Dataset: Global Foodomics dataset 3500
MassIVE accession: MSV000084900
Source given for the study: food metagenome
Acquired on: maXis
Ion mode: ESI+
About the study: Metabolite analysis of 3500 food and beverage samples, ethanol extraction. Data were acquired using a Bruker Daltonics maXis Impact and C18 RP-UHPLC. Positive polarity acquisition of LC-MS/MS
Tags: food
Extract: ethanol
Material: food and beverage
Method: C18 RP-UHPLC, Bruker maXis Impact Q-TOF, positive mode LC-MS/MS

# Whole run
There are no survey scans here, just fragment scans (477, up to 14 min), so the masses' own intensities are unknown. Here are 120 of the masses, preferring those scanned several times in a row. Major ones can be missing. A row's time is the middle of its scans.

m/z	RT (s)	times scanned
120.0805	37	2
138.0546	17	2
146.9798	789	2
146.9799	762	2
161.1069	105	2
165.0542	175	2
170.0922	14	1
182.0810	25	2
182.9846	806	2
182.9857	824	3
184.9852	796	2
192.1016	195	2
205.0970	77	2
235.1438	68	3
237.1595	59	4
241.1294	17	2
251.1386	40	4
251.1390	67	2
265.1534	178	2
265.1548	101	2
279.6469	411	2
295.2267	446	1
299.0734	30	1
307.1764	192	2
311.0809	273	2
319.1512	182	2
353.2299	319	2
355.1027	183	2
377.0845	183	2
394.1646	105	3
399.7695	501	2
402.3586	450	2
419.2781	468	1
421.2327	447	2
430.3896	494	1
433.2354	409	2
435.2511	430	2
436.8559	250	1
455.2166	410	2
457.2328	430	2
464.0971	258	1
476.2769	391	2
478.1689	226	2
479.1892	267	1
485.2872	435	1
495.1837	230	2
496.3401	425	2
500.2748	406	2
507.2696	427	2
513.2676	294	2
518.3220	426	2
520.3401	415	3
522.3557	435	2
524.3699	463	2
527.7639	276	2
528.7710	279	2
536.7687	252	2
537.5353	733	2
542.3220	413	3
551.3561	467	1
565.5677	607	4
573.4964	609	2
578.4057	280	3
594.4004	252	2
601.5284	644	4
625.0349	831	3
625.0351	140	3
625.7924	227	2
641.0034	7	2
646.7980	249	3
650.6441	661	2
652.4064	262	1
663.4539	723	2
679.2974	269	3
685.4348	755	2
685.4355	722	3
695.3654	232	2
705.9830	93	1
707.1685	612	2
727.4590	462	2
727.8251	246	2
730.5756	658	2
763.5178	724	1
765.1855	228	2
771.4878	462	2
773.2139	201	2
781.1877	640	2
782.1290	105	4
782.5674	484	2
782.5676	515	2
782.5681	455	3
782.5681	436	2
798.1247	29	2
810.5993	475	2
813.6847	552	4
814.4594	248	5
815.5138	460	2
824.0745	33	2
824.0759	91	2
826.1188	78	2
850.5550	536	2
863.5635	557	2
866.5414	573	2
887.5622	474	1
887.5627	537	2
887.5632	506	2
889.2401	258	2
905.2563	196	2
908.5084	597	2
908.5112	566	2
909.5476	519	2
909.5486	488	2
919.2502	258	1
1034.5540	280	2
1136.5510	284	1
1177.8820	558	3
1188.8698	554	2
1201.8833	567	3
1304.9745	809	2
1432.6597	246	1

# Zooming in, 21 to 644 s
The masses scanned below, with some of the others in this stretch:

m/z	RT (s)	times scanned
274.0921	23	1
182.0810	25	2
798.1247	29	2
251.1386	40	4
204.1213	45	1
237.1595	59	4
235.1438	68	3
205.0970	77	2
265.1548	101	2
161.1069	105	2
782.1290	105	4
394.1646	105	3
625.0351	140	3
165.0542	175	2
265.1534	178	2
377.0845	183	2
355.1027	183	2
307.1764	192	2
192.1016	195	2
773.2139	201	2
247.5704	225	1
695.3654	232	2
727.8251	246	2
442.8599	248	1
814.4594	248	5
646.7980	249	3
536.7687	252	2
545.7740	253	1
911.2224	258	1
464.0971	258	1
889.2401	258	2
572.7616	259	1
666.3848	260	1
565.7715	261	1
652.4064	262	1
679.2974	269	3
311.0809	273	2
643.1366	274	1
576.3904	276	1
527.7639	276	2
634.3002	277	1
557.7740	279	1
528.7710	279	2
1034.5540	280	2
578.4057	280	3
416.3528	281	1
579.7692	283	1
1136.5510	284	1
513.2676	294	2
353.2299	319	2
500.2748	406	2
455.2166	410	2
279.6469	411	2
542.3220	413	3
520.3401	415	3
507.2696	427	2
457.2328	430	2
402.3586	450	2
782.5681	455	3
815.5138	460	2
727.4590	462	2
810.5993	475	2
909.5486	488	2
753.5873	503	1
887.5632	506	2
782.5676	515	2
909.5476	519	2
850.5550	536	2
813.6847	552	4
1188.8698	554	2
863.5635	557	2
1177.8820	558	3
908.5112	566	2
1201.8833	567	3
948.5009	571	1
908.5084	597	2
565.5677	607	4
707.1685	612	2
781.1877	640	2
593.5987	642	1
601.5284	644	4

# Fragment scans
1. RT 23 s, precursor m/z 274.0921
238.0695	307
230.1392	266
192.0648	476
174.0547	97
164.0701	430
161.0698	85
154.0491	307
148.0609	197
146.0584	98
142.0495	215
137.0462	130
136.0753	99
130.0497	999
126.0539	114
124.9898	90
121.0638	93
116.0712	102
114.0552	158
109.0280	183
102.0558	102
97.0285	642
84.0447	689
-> Likely formula C11H15NO7 ([M+H]+, ion C11H16NO7+). Class: Carboxylic acids and derivatives.
Candidates for C11H17NO8 [M+H-H2O]+, with the chance of each: 0.08 O=C(O)C1CCC(=O)N1CC1(O)OCC(O)C(O)C1O | 0.07 N-Fructosyl pyroglutamate, O=C(O)C1CCC(=O)N1CC1(O)OC(CO)C(O)C1O | 0.85 something else
Annotated peaks: 84.0447 C4H6NO+ (loss of C7H10O6) | 97.0285 C5H5O2+ (loss of C6H11NO5) | 109.0280 C6H5O2+ (loss of C5H11NO5) | 114.0552 C5H8NO2+ (loss of C6H8O5) | 116.0712 C5H10NO2+ (loss of C6H6O5) | 121.0638 C8H9O+ (loss of C3H7NO6) | 126.0539 C6H8NO2+ (loss of C5H8O5) | 130.0497 C5H8NO3+ (loss of C6H8O4) | 136.0753 C8H10NO+ (loss of C3H6O6) | 137.0462 C7H7NO2+• | 142.0495 C6H8NO3+ (loss of C5H8O4) | 148.0609 C5H10NO4+ (loss of C6H6O3) | 154.0491 C7H8NO3+ (loss of C4H8O4) | 164.0701 C9H10NO2+ (loss of C2H6O5) | 174.0547 C10H8NO2+ | 192.0648 C10H10NO3+ | 238.0695 C11H12NO5+ (loss of 2 H2O)

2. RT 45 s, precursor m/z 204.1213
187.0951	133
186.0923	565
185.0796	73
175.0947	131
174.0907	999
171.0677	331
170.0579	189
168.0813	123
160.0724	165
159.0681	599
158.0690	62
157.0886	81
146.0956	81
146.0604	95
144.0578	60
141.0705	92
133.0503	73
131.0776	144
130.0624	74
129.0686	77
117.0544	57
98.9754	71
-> By mass alone: 117.0544 C5H9O3+. Formula: undetermined. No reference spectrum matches.

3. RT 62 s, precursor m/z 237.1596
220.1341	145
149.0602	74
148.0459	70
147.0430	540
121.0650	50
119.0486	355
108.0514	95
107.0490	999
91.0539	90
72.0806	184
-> Ion formula C13H21N2O2+; adduct and structure open.
Candidates for C13H20N2O2 [M+H]+, with the chance of each: 0.17 N-(4-aminobutyl)-3-(4-hydroxyphenyl)propanimidic acid, NCCCCNC(=O)CCc1ccc(O)cc1 | 0.83 something else
Annotated peaks: 72.0806 C4H10N+ (loss of C9H11NO2) | 91.0539 C7H7+ (loss of C6H14N2O2) | 107.0490 C7H7O+ (loss of C6H14N2O) | 119.0486 C8H7O+ (loss of C5H14N2O) | 121.0650 C8H9O+ (loss of C5H12N2O) | 149.0602 C9H9O2+ (loss of C4H12N2)

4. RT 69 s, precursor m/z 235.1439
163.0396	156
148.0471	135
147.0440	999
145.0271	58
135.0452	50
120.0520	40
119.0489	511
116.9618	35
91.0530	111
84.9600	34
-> Ion formula C13H19N2O2+; adduct and structure open. This ion alone may not settle the call.
Annotated peaks: 119.0489 C8H7O+ (loss of C5H12N2O) | 147.0440 C9H7O2+ (loss of C4H12N2)

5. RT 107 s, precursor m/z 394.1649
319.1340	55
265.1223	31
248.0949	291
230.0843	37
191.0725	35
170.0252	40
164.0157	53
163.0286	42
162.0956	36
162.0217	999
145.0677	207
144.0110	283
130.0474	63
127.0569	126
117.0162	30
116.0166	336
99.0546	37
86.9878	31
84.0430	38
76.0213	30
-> Likely formula C15H27N3O7S ([M+H]+, ion C15H28N3O7S+).
Candidates for C15H27N3O7S [M+H]+, with the chance of each: 0.09 NC(CCC(=O)NC(CSCCCCCO)C(=O)NCC(=O)O)C(=O)O | 0.09 CC(C)(CCO)SCC(NC(=O)CCC(N)C(=O)O)C(=O)NCC(=O)O | 0.05 CCCC(O)CSCC(NC(=O)CCC(N)C(=O)O)C(=O)NCC(=O)O | 0.77 something else
Annotated peaks: 116.0166 C4H6NOS+ | 127.0569 C7H11S+ | 144.0110 C5H6NO2S+ | 145.0677 C7H13OS+ | 162.0217 C5H8NO3S+ | 164.0157 C8H6NOS+ | 248.0949 C10H18NO4S+ (loss of C5H10N2O3)

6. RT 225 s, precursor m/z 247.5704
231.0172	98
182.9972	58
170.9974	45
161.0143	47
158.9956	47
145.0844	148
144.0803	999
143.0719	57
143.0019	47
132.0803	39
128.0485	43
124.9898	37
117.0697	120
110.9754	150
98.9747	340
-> Formula: undetermined. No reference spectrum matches.

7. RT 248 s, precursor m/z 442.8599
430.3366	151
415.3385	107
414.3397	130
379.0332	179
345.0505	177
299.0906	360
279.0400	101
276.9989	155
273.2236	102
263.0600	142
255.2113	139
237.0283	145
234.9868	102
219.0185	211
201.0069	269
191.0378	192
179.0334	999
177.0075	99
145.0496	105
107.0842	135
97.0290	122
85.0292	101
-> By mass alone: 97.0290 C5H5O2+. Formula: undetermined. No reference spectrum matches.

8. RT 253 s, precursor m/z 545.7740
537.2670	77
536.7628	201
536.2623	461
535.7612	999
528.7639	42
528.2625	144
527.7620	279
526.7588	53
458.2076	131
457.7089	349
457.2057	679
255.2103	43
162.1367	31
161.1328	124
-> Neutral losses: H2O to 527.7620. By mass alone: 161.1328 C12H17+. Formula: undetermined. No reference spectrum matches.

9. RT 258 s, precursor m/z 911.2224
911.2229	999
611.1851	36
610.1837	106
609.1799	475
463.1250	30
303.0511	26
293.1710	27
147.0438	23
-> Best ion formula, uncertain: C41H44NaO22+.
Candidates for C41H44O22 [M+Na]+, with the chance of each: 0.06 CC1OC(OCC2OC(Oc3c(-c4ccc(O)c(O)c4)oc4cc(O)cc(O)c4c3=O)C(OC3OCC(O)(COC(=O)C=Cc4ccc(O)cc4)C3O)C(O)C2O)C(O)C(O)C1O | 0.05 camelliquercetiside C, CC1OC(OCC2OC(Oc3c(-c4ccc(O)c(O)c4)oc4cc(O)cc(O)c4c3=O)C(OC(=O)C=Cc3ccc(O)cc3)C(OC3OCC(O)C(O)C3O)C2O)C(O)C(O)C1O | 0.89 something else
Annotated peaks: 147.0438 C9H7O2+ | 293.1710 C15H26NaO4+ | 463.1250 C13H28NaO16+ | 911.2229 C41H44NaO22+ precursor

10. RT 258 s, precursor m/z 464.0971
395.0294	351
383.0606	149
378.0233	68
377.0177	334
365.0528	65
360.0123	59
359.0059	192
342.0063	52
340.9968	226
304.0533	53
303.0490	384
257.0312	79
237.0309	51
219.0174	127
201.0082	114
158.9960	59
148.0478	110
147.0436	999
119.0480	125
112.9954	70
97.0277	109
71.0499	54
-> Tentative formulas, best first: C16H22N3O11S+, score 0.18. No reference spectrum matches.

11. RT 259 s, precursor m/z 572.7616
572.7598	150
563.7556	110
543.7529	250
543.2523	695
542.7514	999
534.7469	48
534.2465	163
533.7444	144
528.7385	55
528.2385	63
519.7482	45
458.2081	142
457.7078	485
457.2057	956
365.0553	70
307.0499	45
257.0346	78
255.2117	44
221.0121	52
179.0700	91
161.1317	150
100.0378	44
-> Neutral losses: CH2O to 542.7514. By mass alone: 161.1317 C12H17+. Formula: undetermined. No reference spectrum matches.

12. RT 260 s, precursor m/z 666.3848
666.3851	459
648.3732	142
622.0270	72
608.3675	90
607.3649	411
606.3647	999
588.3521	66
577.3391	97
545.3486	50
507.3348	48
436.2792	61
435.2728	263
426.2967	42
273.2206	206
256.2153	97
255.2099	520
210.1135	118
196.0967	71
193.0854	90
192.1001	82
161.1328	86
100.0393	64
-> Best ion formula, uncertain: C35H56NO11+.
Candidates for C35H55NO11 [M+H]+, with the chance of each: 0.11 CC(=O)OC1CC(C(=O)O)CNC12OC1CC3C4CCC5CC(OC6OC(CO)C(O)C(O)C6O)CCC5(C)C4CCC3(C)C1C2C (in silico) | 0.89 something else
Annotated peaks: 100.0393 C4H6NO2+ | 161.1328 C12H17+ | 193.0854 C11H13O3+ | 196.0967 C10H14NO3+ | 255.2099 C19H27+ | 273.2206 C19H29O+ | 435.2728 C25H39O6+ | 545.3486 C32H49O7+ (loss of C3H7NO4) | 588.3521 C33H50NO8+ (loss of C2H6O3) | 606.3647 C33H52NO9+ (loss of C2H4O2) | 648.3732 C35H54NO10+ (loss of H2O) | 666.3851 C35H56NO11+ precursor

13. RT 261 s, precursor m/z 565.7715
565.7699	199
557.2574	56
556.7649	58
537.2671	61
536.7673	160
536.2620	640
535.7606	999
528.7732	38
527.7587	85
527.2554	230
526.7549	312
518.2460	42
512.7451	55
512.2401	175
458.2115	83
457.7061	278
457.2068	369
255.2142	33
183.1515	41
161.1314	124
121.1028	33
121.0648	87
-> Neutral losses: CH2O to 535.7606. By mass alone: 161.1314 C12H17+, 121.0648 C8H9O+. Formula: undetermined. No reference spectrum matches.

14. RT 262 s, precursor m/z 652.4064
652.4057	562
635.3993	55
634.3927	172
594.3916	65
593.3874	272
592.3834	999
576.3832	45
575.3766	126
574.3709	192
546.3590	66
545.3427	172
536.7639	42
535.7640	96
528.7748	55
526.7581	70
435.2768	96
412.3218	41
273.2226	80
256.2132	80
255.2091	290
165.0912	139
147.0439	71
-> Likely formula C35H57NO10 ([M+H]+, ion C35H58NO10+).
Candidates for C35H57NO10 [M+H]+, with the chance of each: 0.21 CC(=O)OC1CC(CO)CNC12OC1CC3C4CCC5CC(OC6OC(CO)C(O)C(O)C6O)CCC5(C)C4CCC3(C)C1C2C (in silico) | 0.79 something else
Annotated peaks: 147.0439 C9H7O2+ | 165.0912 C10H13O2+ | 255.2091 C19H27+ | 412.3218 C27H42NO2+ | 574.3709 C33H52NO7+ (loss of C2H6O3) | 575.3766 C30H55O10+ (loss of C5H3N) | 592.3834 C33H54NO8+ (loss of C2H4O2) | 634.3927 C35H56NO9+ (loss of H2O) | 652.4057 C35H58NO10+ precursor

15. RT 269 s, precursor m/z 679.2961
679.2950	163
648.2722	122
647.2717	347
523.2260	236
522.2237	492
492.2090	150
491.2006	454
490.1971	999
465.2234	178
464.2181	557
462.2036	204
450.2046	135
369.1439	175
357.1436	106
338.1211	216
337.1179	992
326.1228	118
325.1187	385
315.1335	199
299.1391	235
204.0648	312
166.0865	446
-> Tentatively Hv-NCC-1, COC(=O)C1C(=O)c2c([nH]c(Cc3[nH]c(C=O)c(C)c3CCO)c2C)C1c1[nH]c(CC2NC(=O)C(C(O)CO)=C2C)c(C)c1CCC(=O)O (C35H42N4O10, [M+H]+).
Candidates for C35H42N4O10 [M+H]+, with the chance of each: 0.69 Hv-NCC-1, COC(=O)C1C(=O)c2c([nH]c(Cc3[nH]c(C=O)c(C)c3CCO)c2C)C1c1[nH]c(CC2NC(=O)C(C(O)CO)=C2C)c(C)c1CCC(=O)O | 0.31 something else
Annotated peaks: 166.0865 C9H12NO2+ | 204.0648 C11H10NO3+ | 299.1391 C17H19N2O3+ | 315.1335 C17H19N2O4+ | 325.1187 C18H17N2O4+ | 337.1179 C19H17N2O4+ | 357.1436 C19H21N2O5+ | 369.1439 C20H21N2O5+ | 450.2046 C30H28NO3+ | 464.2181 C26H30N3O5+ | 490.1971 C27H28N3O6+ (loss of C8H15NO4) | 492.2090 C24H32N2O9+• | 522.2237 C28H32N3O7+ (loss of C7H11NO3) | 647.2717 C34H39N4O9+ (loss of CH4O) | 679.2950 C35H43N4O10+ precursor

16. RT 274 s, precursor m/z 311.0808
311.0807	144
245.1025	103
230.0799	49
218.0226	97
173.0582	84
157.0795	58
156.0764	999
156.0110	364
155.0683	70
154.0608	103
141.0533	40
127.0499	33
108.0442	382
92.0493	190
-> [M+H]+ of C12H14N4O4S, probably Sulfadimethoxine, COc1cc(NS(=O)(=O)c2ccc(N)cc2)nc(OC)n1.
Candidates for C12H14N4O4S [M+H]+, with the chance of each: 0.79 Sulfadimethoxine, COc1cc(NS(=O)(=O)c2ccc(N)cc2)nc(OC)n1 | 0.09 sulphamoprine, COc1cc(OC)nc(NS(=O)(=O)c2ccc(N)cc2)n1 | 0.05 Sulfadoxine, COc1ncnc(NS(=O)(=O)c2ccc(N)cc2)c1OC | 0.07 something else
Annotated peaks: 92.0493 C6H6N+ from *c1ccc(N)cc1 | 108.0442 C6H6NO+ | 154.0608 C6H8N3O2+ from *Nc1cc(OC)nc(OC)n1 | 156.0110 C6H6NO2S+ from *S(=O)(=O)c1ccc(N)cc1 | 156.0764 C6H10N3O2+ from *Nc1cc(OC)nc(OC)n1 | 218.0226 C6H8N3O4S+ from *S(=O)(=O)Nc1cc(OC)nc(OC)n1 | 245.1025 C12H13N4O2+ (loss of H2O2S) | 311.0807 C12H15N4O4S+ precursor

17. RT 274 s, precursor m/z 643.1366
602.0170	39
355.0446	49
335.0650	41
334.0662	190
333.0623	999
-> Appears at about the same time as scan 16, and together they fit one molecule, C12H14N4O4S, as [M+H]+ there and [2M+Na]+ here. So this ion is probably C24H28N8NaO8S2+.

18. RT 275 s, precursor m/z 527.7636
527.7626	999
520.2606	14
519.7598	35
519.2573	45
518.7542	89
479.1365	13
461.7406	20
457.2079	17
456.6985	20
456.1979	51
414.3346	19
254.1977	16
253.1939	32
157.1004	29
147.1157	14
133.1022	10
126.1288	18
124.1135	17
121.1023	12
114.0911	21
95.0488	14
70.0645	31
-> By mass alone: 157.1004 C12H13+, 114.0911 C6H12NO+, 70.0645 C4H8N+. Formula: undetermined. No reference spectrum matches.

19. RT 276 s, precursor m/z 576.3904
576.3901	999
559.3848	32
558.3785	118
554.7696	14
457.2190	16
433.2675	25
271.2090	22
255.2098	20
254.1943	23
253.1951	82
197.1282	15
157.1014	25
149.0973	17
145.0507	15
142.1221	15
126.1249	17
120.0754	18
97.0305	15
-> Tentatively 3beta-{O-glucopyranosyloxy}-22alphaN-spirosol-5-ene, CC1CCC2(NC1)OC1CC3C4CC=C5CC(OC6OC(CO)C(O)C(O)C6O)CCC5(C)C4CCC3(C)C1C2C or a related isomer (C33H53NO7, [M+H]+). A better scan would help confirm this.
Annotated peaks: 142.1221 C8H16NO+ | 157.1014 C12H13+ | 253.1951 C19H25+ | 255.2098 C19H27+ | 558.3785 C33H52NO6+ (loss of H2O) | 576.3901 C33H54NO7+ precursor

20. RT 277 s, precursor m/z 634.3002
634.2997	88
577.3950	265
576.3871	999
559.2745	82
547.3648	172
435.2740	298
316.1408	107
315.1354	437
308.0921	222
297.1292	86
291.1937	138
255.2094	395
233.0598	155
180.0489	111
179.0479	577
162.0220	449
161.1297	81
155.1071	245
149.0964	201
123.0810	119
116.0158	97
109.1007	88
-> By mass alone: 155.1071 C9H15O2+, 149.0964 C10H13O+, 123.0810 C8H11O+, 109.1007 C8H13+. Formula: undetermined. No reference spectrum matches.

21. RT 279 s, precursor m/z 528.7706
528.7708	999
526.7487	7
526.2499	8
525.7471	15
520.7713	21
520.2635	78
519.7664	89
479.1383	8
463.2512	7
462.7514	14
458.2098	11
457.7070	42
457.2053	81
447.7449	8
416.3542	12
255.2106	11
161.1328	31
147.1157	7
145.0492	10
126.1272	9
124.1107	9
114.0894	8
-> By mass alone: 161.1328 C12H17+, 126.1272 C8H16N+. Formula: undetermined. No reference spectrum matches.

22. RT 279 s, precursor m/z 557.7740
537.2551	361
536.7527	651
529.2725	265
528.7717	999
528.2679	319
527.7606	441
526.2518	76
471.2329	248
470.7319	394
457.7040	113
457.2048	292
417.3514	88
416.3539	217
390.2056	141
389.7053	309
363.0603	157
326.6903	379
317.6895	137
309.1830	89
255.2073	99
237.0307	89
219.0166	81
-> Neutral losses: CH2O to 527.7606. Formula: undetermined. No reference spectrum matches.

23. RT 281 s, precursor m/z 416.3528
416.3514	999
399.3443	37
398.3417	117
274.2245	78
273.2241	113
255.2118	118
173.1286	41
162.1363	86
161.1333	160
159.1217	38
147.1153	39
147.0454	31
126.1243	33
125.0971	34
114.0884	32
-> Ion formula C27H46NO2+; adduct and structure open. Possibly formed in the source.

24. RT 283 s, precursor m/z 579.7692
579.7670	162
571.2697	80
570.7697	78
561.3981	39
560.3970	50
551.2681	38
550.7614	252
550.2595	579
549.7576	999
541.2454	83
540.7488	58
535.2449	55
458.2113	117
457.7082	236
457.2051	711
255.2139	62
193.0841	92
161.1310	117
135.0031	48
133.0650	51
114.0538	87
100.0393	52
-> Neutral losses: CH2O to 549.7576. By mass alone: 100.0393 C4H6NO2+. Formula: undetermined. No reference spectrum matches.

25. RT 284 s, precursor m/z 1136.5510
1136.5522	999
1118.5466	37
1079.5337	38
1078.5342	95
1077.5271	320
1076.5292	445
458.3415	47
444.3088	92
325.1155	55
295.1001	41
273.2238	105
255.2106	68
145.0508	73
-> Ion formula C54H87O25+; adduct and structure open. The selected precursor is its M+1 isotope peak.

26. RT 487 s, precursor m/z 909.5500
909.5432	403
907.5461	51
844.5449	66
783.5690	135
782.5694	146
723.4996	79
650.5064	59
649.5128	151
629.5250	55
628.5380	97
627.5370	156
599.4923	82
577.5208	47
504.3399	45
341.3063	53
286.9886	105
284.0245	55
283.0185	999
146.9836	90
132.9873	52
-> Likely formula C47H83O13P ([M+Na]+, ion C47H83NaO13P+).
Annotated peaks: 146.9836 C4H4O4P+ | 283.0185 C6H13NaO9P+ | 577.5208 C37H69O4+ | 909.5432 C47H83NaO13P+ precursor

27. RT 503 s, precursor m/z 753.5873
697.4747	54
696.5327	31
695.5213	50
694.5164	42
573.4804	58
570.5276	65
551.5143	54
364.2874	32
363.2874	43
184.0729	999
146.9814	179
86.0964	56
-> Best ion formula, uncertain: C41H83N2NaO6P+.
Annotated peaks: 86.0964 C5H12N+ | 146.9814 C2H5NaO4P+ | 694.5164 C38H74NNaO6P+ (loss of C3H9N)

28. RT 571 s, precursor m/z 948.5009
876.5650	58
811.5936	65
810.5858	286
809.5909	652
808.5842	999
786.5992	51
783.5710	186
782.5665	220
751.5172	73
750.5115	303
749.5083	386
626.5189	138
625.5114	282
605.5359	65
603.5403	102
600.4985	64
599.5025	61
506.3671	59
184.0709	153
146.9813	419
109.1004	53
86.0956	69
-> By mass alone: 109.1004 C8H13+, 86.0956 C5H12N+. Formula: undetermined. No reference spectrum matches.

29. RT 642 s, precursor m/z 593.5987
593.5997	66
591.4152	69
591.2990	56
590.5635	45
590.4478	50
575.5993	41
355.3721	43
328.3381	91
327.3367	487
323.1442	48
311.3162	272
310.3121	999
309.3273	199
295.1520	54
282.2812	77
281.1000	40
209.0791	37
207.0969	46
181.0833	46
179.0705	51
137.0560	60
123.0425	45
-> Best ion formula, uncertain: C38H77N2O2+. The call may need more than this one scan.

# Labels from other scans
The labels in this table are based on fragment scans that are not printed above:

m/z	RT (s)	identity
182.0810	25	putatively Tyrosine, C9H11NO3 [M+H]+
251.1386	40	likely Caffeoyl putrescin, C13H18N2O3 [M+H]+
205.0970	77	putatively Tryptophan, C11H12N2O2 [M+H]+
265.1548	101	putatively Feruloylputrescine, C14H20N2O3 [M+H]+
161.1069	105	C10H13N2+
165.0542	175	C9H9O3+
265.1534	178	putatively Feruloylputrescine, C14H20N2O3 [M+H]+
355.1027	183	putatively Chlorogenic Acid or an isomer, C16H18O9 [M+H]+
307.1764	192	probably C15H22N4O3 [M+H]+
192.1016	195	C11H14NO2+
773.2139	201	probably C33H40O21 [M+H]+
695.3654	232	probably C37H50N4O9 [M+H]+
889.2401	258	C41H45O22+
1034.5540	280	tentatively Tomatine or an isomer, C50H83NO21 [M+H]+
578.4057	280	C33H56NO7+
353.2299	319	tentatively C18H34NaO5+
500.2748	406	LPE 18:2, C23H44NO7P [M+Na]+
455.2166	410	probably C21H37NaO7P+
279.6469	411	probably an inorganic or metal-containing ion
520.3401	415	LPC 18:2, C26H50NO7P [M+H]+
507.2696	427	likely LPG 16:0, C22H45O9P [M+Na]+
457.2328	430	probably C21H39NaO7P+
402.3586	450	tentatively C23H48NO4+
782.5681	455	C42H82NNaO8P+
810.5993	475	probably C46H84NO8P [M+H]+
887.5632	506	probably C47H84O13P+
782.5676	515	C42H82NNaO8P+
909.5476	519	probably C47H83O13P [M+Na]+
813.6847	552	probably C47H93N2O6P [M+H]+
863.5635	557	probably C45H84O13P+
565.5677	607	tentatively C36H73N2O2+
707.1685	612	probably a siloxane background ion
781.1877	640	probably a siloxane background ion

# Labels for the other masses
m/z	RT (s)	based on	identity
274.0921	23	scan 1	probably C11H15NO7 [M+H]+
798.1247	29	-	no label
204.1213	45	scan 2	no label
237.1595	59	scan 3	C13H21N2O2+
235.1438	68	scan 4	probably C13H19N2O2+
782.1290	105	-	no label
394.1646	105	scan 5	probably C15H27N3O7S [M+H]+
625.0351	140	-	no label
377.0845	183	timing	probably [M+Na]+ of the molecule that gives 355.1027 (putatively Chlorogenic Acid or an isomer)
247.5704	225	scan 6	no label
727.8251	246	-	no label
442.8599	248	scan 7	no label
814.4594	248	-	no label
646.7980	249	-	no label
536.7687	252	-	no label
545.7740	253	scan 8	no label
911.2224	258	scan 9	tentatively C41H44NaO22+
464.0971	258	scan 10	no label
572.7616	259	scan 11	no label
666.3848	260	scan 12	tentatively C35H56NO11+
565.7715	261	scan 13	no label
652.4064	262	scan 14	probably C35H57NO10 [M+H]+
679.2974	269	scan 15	tentatively Hv-NCC-1, C35H42N4O10 [M+H]+
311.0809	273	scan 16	likely Sulfadimethoxine, C12H14N4O4S [M+H]+, often an added standard
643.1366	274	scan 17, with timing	probably [2M+Na]+ of the molecule that gives 311.0809 (likely Sulfadimethoxine), often an added standard
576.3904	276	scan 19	tentatively 3beta-{O-glucopyranosyloxy}-22alphaN-spirosol-5-ene or an isomer, C33H53NO7 [M+H]+
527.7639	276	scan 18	no label
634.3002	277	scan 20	no label
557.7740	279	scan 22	no label
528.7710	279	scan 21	no label
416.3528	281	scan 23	probably C27H46NO2+
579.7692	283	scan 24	no label
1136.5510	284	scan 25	perhaps an isotope peak of C54H87O25+
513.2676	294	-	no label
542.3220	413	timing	probably [M+Na]+ of the molecule that gives 520.3401 (LPC 18:2)
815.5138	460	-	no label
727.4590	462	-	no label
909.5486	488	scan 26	probably C47H83O13P [M+Na]+
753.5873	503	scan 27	tentatively C41H83N2NaO6P+
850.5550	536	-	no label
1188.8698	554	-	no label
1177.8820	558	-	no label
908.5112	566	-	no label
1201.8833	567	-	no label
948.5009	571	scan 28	no label
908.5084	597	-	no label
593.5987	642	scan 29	tentatively C38H77N2O2+
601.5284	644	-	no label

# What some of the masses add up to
- At 183 s, 2 masses probably come from one molecule, putatively Chlorogenic Acid or an isomer (C16H18O9): 355.1027 [M+H]+ and 377.0845 [M+Na]+.
- At 273 s, 2 masses probably come from one molecule, likely Sulfadimethoxine (C12H14N4O4S), often an added standard: 311.0809 [M+H]+ and 643.1366 [2M+Na]+.
- At 415 s, 2 masses probably come from one molecule, LPC 18:2 (C26H50NO7P): 520.3401 [M+H]+ and 542.3220 [M+Na]+.